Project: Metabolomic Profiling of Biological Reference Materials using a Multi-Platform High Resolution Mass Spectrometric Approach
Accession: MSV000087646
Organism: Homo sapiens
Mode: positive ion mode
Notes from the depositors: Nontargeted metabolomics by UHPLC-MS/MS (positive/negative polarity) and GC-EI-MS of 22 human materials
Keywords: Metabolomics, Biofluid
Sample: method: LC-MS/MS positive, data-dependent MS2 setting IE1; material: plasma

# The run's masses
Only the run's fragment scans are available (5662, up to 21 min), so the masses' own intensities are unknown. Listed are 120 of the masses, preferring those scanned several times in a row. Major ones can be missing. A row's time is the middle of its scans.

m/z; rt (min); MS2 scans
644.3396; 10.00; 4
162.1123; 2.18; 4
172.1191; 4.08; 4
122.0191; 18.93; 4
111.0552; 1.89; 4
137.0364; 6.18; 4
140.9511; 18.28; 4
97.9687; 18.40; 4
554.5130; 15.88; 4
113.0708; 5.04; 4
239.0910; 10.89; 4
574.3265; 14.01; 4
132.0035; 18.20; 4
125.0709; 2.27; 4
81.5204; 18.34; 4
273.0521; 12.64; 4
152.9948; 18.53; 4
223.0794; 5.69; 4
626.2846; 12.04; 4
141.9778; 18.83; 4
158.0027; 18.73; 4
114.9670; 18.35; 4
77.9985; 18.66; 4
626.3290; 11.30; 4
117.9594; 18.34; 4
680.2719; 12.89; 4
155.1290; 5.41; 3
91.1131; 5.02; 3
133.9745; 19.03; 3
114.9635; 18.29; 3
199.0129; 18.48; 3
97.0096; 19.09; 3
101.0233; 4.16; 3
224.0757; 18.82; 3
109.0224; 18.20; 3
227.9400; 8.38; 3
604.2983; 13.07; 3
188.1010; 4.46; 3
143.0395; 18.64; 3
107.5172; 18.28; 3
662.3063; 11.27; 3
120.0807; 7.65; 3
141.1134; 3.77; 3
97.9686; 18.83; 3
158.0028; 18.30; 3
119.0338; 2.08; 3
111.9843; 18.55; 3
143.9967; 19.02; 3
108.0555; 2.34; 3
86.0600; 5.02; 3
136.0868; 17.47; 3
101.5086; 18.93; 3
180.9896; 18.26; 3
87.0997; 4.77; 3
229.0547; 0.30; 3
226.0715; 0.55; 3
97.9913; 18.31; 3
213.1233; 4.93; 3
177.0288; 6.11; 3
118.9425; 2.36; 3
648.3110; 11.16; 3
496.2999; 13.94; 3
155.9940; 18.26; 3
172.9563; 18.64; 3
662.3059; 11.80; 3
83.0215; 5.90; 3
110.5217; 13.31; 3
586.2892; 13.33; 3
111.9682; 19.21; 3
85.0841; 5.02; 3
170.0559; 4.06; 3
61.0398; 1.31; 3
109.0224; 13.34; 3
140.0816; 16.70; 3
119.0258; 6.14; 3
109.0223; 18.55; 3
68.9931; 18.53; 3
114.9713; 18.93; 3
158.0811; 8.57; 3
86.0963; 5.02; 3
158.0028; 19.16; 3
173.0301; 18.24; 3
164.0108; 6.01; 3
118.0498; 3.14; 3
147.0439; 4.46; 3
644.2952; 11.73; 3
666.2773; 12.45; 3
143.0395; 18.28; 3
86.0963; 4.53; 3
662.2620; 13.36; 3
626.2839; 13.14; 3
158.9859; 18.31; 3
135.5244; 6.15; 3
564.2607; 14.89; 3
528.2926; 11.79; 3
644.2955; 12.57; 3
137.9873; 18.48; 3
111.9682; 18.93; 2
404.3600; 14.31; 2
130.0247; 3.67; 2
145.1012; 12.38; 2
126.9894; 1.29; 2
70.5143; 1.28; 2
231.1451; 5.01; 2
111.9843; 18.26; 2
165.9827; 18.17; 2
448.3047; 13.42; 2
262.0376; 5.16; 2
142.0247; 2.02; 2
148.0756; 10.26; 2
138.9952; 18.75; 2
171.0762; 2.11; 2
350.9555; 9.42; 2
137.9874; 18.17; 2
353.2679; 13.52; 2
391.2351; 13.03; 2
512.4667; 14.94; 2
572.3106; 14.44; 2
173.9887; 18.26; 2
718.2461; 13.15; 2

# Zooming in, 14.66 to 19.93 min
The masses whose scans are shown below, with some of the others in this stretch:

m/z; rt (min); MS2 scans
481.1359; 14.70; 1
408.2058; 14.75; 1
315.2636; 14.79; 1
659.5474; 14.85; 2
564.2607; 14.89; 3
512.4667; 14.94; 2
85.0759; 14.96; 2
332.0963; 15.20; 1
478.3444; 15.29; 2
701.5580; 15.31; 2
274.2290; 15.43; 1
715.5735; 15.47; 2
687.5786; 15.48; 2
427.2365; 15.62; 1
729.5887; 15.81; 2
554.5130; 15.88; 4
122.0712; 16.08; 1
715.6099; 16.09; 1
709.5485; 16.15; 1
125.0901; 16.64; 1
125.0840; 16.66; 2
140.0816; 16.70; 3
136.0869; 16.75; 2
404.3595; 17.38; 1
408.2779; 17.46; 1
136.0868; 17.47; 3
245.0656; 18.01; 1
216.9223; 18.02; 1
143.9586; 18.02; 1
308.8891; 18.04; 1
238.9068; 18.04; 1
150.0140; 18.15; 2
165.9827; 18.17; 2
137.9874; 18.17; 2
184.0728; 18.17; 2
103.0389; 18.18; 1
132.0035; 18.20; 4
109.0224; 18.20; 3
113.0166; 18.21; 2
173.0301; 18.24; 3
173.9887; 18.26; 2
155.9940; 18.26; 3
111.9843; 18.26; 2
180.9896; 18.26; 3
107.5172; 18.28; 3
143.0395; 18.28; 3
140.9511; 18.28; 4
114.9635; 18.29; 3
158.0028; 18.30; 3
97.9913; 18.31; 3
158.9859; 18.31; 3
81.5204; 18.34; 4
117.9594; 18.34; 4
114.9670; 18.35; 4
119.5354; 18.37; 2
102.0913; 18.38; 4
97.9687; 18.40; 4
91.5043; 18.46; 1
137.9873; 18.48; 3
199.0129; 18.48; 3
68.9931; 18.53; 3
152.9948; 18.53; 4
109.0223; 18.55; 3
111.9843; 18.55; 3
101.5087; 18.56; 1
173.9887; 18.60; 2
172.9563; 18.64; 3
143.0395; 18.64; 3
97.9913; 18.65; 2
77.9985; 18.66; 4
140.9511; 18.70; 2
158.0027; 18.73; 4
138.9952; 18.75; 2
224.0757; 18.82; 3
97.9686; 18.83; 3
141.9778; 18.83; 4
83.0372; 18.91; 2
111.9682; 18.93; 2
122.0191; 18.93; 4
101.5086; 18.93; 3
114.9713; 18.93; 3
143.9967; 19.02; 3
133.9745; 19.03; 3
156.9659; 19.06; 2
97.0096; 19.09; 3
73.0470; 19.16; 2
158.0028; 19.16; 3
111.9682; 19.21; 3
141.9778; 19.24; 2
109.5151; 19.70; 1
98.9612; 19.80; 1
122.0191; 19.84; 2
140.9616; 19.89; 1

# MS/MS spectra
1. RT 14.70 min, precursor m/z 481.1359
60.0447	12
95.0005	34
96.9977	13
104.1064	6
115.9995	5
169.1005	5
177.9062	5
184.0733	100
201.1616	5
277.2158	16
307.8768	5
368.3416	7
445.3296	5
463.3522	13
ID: Small ions: 169.1005 C13H13+, 104.1064 C5H14NO+, 60.0447 C2H6NO+.

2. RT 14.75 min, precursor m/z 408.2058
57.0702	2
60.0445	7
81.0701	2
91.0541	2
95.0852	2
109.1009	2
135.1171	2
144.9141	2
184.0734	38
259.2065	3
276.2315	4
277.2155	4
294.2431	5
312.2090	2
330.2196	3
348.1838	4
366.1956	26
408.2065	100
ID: Precursor loses C2H2O to 366.1956. Small ions: 135.1171 C10H15+, 109.1009 C8H13+, 95.0852 C7H11+, 91.0541 C7H7+, 60.0445 C2H6NO+, 57.0702 C4H9+.

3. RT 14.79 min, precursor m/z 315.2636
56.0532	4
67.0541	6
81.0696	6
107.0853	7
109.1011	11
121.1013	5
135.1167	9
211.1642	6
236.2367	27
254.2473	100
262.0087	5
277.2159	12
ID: Best ion formula, uncertain: C17H35N2O3+.
Ranked candidates for C17H34N2O3 [M+H]+: 0.38 16-(carbamoylamino)hexadecanoic acid, NC(=O)NCCCCCCCCCCCCCCCC(=O)O; 0.62 something else
Peak formulas, by exact mass: 67.0541 C5H7+; 81.0696 C6H9+; 107.0853 C8H11+; 109.1011 C8H13+; 121.1013 C9H13+; 135.1167 C10H15+; 236.2367 C16H30N+; 254.2473 C16H32NO+

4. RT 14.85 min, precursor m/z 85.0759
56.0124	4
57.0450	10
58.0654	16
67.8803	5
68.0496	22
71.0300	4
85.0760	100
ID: Composition C4H9N2+; not identified further. This scan alone may not settle the call.
Ranked candidates for C4H8N2 [M+H]+: 0.10 4-aminobutanenitrile, N#CCCCN; 0.03 2-methylpropane-1,3-diimine, CC(C=N)C=N; 0.87 something else
Peak formulas, by exact mass: 57.0450 C2H5N2+; 58.0654 C3H8N+; 68.0496 C4H6N+; 85.0760 C4H9N2+ precursor

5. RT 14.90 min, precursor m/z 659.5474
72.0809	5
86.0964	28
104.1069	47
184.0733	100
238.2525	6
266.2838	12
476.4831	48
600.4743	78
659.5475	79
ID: Precursor loses C3H9N to 600.4743. Tentative formulas, best first: C37H76N2O5P+ 0.60. The first would be C37H75N2O5P as [M+H]+. Assuming C37H76N2O5P+: assigned product ions: 600.4743 C34H67NO5P+, 476.4831 C32H62NO+, 266.2838 C18H36N+, 238.2525 C16H32N+, 184.0733 C5H15NO4P+, 104.1069 C5H14NO+, 86.0964 C5H12N+, 72.0809 C4H10N+.

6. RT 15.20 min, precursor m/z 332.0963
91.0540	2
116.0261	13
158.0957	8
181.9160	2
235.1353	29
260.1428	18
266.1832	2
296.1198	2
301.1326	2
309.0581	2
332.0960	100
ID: Best ion formula, uncertain: C19H20Cl2N+.
Peak formulas, by exact mass: 91.0540 C7H7+; 116.0261 C5H7ClN+; 158.0957 C11H12N+; 235.1353 C17H17N+•; 296.1198 C19H19ClN+; 332.0960 C19H20Cl2N+ precursor

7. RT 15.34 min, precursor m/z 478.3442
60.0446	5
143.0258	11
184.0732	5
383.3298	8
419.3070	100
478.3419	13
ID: Tentative formulas, best first: C28H49NO3P+ 0.14.

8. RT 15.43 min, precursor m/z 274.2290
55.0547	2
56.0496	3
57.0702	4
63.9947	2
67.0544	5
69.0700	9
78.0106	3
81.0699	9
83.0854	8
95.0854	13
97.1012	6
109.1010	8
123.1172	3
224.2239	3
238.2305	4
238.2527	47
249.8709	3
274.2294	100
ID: Best ion formula, uncertain: C16H33ClN+.
Peak formulas, by exact mass: 55.0547 C4H7+; 56.0496 C3H6N+; 57.0702 C4H9+; 63.9947 CH3ClN+; 67.0544 C5H7+; 69.0700 C5H9+; 78.0106 C2H5ClN+; 81.0699 C6H9+; 83.0854 C6H11+; 95.0854 C7H11+; 97.1012 C7H13+; 109.1010 C8H13+; 123.1172 C9H15+; 238.2527 C16H32N+; 274.2294 C16H33ClN+ precursor

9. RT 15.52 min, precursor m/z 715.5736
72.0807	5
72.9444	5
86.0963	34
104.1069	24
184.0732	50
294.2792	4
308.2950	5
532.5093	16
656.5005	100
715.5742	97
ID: Probably SM 35:2;O2, C40H79N2O6P, as [M+H]+.
Peak formulas, by exact mass: 72.0807 C4H10N+; 86.0963 C5H12N+; 104.1069 C5H14NO+; 184.0732 C5H15NO4P+; 294.2792 C19H36NO+; 308.2950 C20H38NO+; 532.5093 C35H66NO2+; 656.5005 C37H71NO6P+; 715.5742 C40H80N2O6P+ precursor

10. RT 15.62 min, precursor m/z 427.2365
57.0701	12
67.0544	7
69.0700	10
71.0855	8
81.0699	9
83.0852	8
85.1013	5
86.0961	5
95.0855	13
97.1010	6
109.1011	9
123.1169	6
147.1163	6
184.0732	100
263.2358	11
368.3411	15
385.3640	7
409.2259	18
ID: Precursor loses H2O to 409.2259. Tentative formulas, best first: C19H41O6P2+ 0.77; C20H35N4O4S+ 0.18. The first would be C19H40O6P2 as [M+H]+. Assuming C19H41O6P2+: peaks explained: 409.2259 C19H39O5P2+, 263.2358 C18H31O+, 147.1163 C11H15+, 123.1169 C9H15+, 109.1011 C8H13+, 97.1010 C7H13+, 95.0855 C7H11+, 85.1013 C6H13+, 83.0852 C6H11+, 81.0699 C6H9+, 71.0855 C5H11+, 69.0700 C5H9+, 67.0544 C5H7+, 57.0701 C4H9+.

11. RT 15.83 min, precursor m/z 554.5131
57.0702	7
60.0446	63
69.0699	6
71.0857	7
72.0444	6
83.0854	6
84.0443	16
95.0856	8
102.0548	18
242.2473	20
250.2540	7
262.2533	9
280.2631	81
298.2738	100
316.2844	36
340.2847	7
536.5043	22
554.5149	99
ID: Probably Cer 34:1;O3, C34H67NO4, as [M+H]+.
Peak formulas, by exact mass: 57.0702 C4H9+; 60.0446 C2H6NO+; 69.0699 C5H9+; 71.0857 C5H11+; 72.0444 C3H6NO+; 83.0854 C6H11+; 84.0443 C4H6NO+; 95.0856 C7H11+; 102.0548 C4H8NO2+; 242.2473 C15H32NO+; 262.2533 C18H32N+; 280.2631 C18H34NO+; 298.2738 C18H36NO2+; 316.2844 C18H38NO3+; 340.2847 C20H38NO3+; 536.5043 C34H66NO3+; 554.5149 C34H68NO4+ precursor

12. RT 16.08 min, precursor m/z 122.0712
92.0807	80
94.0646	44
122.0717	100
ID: Composition C6H8N3+; not identified further. This scan alone may not settle the call.

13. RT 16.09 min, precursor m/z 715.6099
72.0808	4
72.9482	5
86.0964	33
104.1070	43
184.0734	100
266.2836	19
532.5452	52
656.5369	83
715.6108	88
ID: C41H84N2O5P+; most likely C41H85N2O6P as [M+H-H2O]+. No structure assigned.
Peak formulas, by exact mass: 72.0808 C4H10N+; 86.0964 C5H12N+; 104.1070 C5H14NO+; 184.0734 C5H15NO4P+; 266.2836 C18H36N+; 532.5452 C36H70NO+; 656.5369 C38H75NO5P+; 715.6108 C41H84N2O5P+ precursor

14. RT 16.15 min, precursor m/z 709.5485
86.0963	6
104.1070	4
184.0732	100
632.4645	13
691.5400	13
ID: Tentatively the lipid PC 29:0 (C37H74NO8P, [M+NH4]+).
Peak formulas, by exact mass: 86.0963 C5H12N+; 104.1070 C5H14NO+; 184.0732 C5H15NO4P+; 632.4645 C34H67NO7P+; 691.5400 C37H76N2O7P+

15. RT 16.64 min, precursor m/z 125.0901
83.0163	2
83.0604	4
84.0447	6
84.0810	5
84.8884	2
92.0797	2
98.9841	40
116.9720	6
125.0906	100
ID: No annotation.

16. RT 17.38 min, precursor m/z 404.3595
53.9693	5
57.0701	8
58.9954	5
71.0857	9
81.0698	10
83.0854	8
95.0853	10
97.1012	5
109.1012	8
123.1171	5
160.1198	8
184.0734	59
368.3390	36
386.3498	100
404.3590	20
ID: Precursor loses H2O to 386.3498, 2 H2O to 368.3390. Small ions: 123.1171 C9H15+, 109.1012 C8H13+, 97.1012 C7H13+, 95.0853 C7H11+, 83.0854 C6H11+, 81.0698 C6H9+, 71.0857 C5H11+, 57.0701 C4H9+.

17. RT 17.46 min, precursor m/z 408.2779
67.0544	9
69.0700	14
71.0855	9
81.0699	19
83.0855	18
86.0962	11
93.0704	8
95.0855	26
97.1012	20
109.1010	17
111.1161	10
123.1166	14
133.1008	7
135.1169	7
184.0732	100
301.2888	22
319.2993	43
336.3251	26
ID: Small ions: 135.1169 C10H15+, 133.1008 C10H13+, 123.1166 C9H15+, 111.1161 C8H15+, 109.1010 C8H13+, 97.1012 C7H13+, 95.0855 C7H11+, 93.0704 C7H9+, 86.0962 C5H12N+, 83.0855 C6H11+, 81.0699 C6H9+, 71.0855 C5H11+, 69.0700 C5H9+, 67.0544 C5H7+.

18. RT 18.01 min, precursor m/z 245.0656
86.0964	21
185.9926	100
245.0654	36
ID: Precursor loses C3H9N to 185.9926.

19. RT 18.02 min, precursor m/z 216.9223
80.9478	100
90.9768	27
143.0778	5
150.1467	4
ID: Likely inorganic or metal-containing ion.

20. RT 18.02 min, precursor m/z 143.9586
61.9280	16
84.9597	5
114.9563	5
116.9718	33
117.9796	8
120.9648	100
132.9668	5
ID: Likely inorganic or metal-containing ion.

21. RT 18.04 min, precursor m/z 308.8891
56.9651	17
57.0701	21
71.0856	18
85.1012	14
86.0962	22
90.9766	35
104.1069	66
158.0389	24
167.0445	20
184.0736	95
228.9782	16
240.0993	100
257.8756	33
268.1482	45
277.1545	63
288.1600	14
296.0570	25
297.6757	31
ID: Small ions: 104.1069 C5H14NO+, 86.0962 C5H12N+, 85.1012 C6H13+, 71.0856 C5H11+, 57.0701 C4H9+. Commonly read as 104.1069 (choline), though other structures fit.

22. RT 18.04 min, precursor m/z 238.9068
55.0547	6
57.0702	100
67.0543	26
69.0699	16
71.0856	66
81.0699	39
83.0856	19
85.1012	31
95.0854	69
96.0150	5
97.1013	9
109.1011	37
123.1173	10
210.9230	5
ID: Not annotated.

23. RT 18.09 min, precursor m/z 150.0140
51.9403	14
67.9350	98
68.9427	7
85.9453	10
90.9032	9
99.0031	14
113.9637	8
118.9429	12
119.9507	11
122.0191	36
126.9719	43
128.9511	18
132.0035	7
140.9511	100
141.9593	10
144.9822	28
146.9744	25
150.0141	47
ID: Likely inorganic or metal-containing ion.

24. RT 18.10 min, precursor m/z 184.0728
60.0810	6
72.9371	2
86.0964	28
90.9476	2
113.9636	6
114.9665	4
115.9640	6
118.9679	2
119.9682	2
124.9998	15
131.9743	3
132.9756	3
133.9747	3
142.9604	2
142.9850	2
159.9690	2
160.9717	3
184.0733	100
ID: Composition C5H15NO4P+; not identified further. This scan alone may not settle the call.
Ranked candidates for C5H14NO4P [M]+: 0.24 Phosphocholine, C[N+](C)(C)CCOP(=O)([O-])O; 0.76 something else
Peak formulas, by exact mass: 60.0810 C3H10N+; 86.0964 C5H12N+; 124.9998 C2H6O4P+; 184.0733 C5H15NO4P+ precursor

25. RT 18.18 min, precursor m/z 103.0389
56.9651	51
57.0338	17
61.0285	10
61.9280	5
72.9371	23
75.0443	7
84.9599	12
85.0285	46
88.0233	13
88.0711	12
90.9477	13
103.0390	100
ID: C4H7O3+; most likely C4H6O3 as [M+H]+. No structure assigned.

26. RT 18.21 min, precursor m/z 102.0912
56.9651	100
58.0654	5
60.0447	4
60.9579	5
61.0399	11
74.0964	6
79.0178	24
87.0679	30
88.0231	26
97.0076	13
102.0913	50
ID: Composition C5H12NO+; not identified further. Much of the strong signal is not assigned to this ion.

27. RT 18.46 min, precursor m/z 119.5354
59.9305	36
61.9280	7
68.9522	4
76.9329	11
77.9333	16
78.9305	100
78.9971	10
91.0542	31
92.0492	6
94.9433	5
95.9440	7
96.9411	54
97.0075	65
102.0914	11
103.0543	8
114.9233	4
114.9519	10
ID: No annotation.

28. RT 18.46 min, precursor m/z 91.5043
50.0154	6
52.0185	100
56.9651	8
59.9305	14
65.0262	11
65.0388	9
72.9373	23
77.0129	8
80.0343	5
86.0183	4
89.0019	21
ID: No annotation.

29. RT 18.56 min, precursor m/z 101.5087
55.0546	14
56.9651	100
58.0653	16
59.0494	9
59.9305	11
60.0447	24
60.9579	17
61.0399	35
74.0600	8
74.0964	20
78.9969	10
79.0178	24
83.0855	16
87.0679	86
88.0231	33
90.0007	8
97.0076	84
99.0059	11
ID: Unknown.

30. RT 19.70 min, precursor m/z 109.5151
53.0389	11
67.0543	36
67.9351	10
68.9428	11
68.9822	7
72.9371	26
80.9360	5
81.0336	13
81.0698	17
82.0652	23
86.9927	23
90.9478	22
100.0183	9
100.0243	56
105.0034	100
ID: Unassigned.

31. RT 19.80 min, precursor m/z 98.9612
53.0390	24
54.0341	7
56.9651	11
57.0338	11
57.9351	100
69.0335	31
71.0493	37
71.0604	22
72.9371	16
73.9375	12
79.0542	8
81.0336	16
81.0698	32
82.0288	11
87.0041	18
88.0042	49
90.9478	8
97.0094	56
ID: Unassigned.

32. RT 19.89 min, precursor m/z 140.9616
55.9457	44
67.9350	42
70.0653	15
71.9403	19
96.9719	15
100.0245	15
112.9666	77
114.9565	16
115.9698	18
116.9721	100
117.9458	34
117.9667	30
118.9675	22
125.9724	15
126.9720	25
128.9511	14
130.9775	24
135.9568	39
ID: Likely inorganic or metal-containing ion.

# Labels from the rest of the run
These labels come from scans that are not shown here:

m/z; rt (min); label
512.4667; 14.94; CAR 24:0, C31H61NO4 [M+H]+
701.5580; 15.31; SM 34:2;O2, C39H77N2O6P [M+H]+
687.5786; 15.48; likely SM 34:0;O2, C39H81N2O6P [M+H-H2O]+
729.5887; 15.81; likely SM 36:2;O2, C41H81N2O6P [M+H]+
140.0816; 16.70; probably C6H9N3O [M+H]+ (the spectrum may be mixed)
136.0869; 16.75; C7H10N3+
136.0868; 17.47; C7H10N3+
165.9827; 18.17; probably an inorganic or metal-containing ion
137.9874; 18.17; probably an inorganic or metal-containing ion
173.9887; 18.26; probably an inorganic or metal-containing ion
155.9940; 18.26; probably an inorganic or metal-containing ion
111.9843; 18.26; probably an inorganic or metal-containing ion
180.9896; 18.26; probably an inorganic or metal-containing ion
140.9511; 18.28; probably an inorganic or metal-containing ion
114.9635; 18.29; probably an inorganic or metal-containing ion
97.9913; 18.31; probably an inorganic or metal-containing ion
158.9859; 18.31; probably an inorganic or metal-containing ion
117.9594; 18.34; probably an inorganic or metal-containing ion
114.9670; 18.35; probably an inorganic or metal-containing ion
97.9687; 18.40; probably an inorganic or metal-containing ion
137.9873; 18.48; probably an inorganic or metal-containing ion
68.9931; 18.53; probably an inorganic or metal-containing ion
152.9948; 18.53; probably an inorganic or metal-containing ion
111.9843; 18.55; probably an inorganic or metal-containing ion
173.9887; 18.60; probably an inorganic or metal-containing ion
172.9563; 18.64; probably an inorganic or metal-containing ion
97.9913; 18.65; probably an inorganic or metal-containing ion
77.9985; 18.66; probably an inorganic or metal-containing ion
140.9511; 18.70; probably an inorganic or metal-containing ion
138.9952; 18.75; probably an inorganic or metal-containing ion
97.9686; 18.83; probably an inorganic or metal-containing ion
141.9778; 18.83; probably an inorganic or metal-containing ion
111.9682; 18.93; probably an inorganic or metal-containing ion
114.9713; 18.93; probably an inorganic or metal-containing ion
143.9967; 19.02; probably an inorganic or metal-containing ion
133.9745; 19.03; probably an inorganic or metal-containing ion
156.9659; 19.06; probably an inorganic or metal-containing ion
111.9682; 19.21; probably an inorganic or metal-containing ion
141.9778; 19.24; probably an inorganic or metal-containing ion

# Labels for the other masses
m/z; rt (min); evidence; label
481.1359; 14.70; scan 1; unassigned
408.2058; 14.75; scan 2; unassigned
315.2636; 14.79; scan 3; tentatively C17H35N2O3+
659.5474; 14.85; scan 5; unassigned
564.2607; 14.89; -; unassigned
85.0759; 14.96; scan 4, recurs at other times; probably C4H9N2+ (perhaps background, or a peak's tail)
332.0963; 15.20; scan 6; tentatively C19H20Cl2N+
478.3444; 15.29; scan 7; unassigned
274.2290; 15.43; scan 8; tentatively C16H33ClN+
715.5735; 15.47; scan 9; likely SM 35:2;O2, C40H79N2O6P [M+H]+
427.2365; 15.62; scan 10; unassigned
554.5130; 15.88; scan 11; likely Cer 34:1;O3, C34H67NO4 [M+H]+
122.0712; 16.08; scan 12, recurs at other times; probably C6H8N3+ (perhaps background, or a peak's tail)
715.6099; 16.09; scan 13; probably C41H85N2O6P [M+H-H2O]+
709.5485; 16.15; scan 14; tentatively PC 29:0, C37H74NO8P [M+NH4]+
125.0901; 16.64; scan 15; unassigned
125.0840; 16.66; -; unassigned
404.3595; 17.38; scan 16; unassigned
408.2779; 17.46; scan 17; unassigned
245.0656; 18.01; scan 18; unassigned
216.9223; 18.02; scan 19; probably an inorganic or metal-containing ion
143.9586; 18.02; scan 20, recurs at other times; probably an inorganic or metal-containing ion (perhaps background, or a peak's tail)
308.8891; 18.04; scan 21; unassigned
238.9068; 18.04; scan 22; unassigned
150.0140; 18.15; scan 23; probably an inorganic or metal-containing ion
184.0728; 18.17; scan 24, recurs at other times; probably C5H15NO4P+ (perhaps background, or a peak's tail)
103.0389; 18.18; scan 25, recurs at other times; probably C4H6O3 [M+H]+ (perhaps background, or a peak's tail)
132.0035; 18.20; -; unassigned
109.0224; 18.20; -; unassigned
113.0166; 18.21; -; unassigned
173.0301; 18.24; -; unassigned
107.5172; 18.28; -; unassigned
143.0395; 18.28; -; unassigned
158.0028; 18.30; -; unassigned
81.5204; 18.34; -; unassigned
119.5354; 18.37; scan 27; unassigned
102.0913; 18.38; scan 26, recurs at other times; probably C5H12NO+ (the spectrum may be mixed) (perhaps background, or a peak's tail)
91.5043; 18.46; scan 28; unassigned
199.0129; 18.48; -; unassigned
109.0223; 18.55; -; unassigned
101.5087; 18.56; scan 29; unassigned
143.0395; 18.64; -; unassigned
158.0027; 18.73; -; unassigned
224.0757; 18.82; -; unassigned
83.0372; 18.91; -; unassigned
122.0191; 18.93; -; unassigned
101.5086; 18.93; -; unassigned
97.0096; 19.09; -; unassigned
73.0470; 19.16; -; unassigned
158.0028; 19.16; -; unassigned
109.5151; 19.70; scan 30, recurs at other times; unassigned (perhaps background, or a peak's tail)
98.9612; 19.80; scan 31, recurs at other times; unassigned (perhaps background, or a peak's tail)
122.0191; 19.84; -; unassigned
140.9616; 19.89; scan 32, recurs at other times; probably an inorganic or metal-containing ion (perhaps background, or a peak's tail)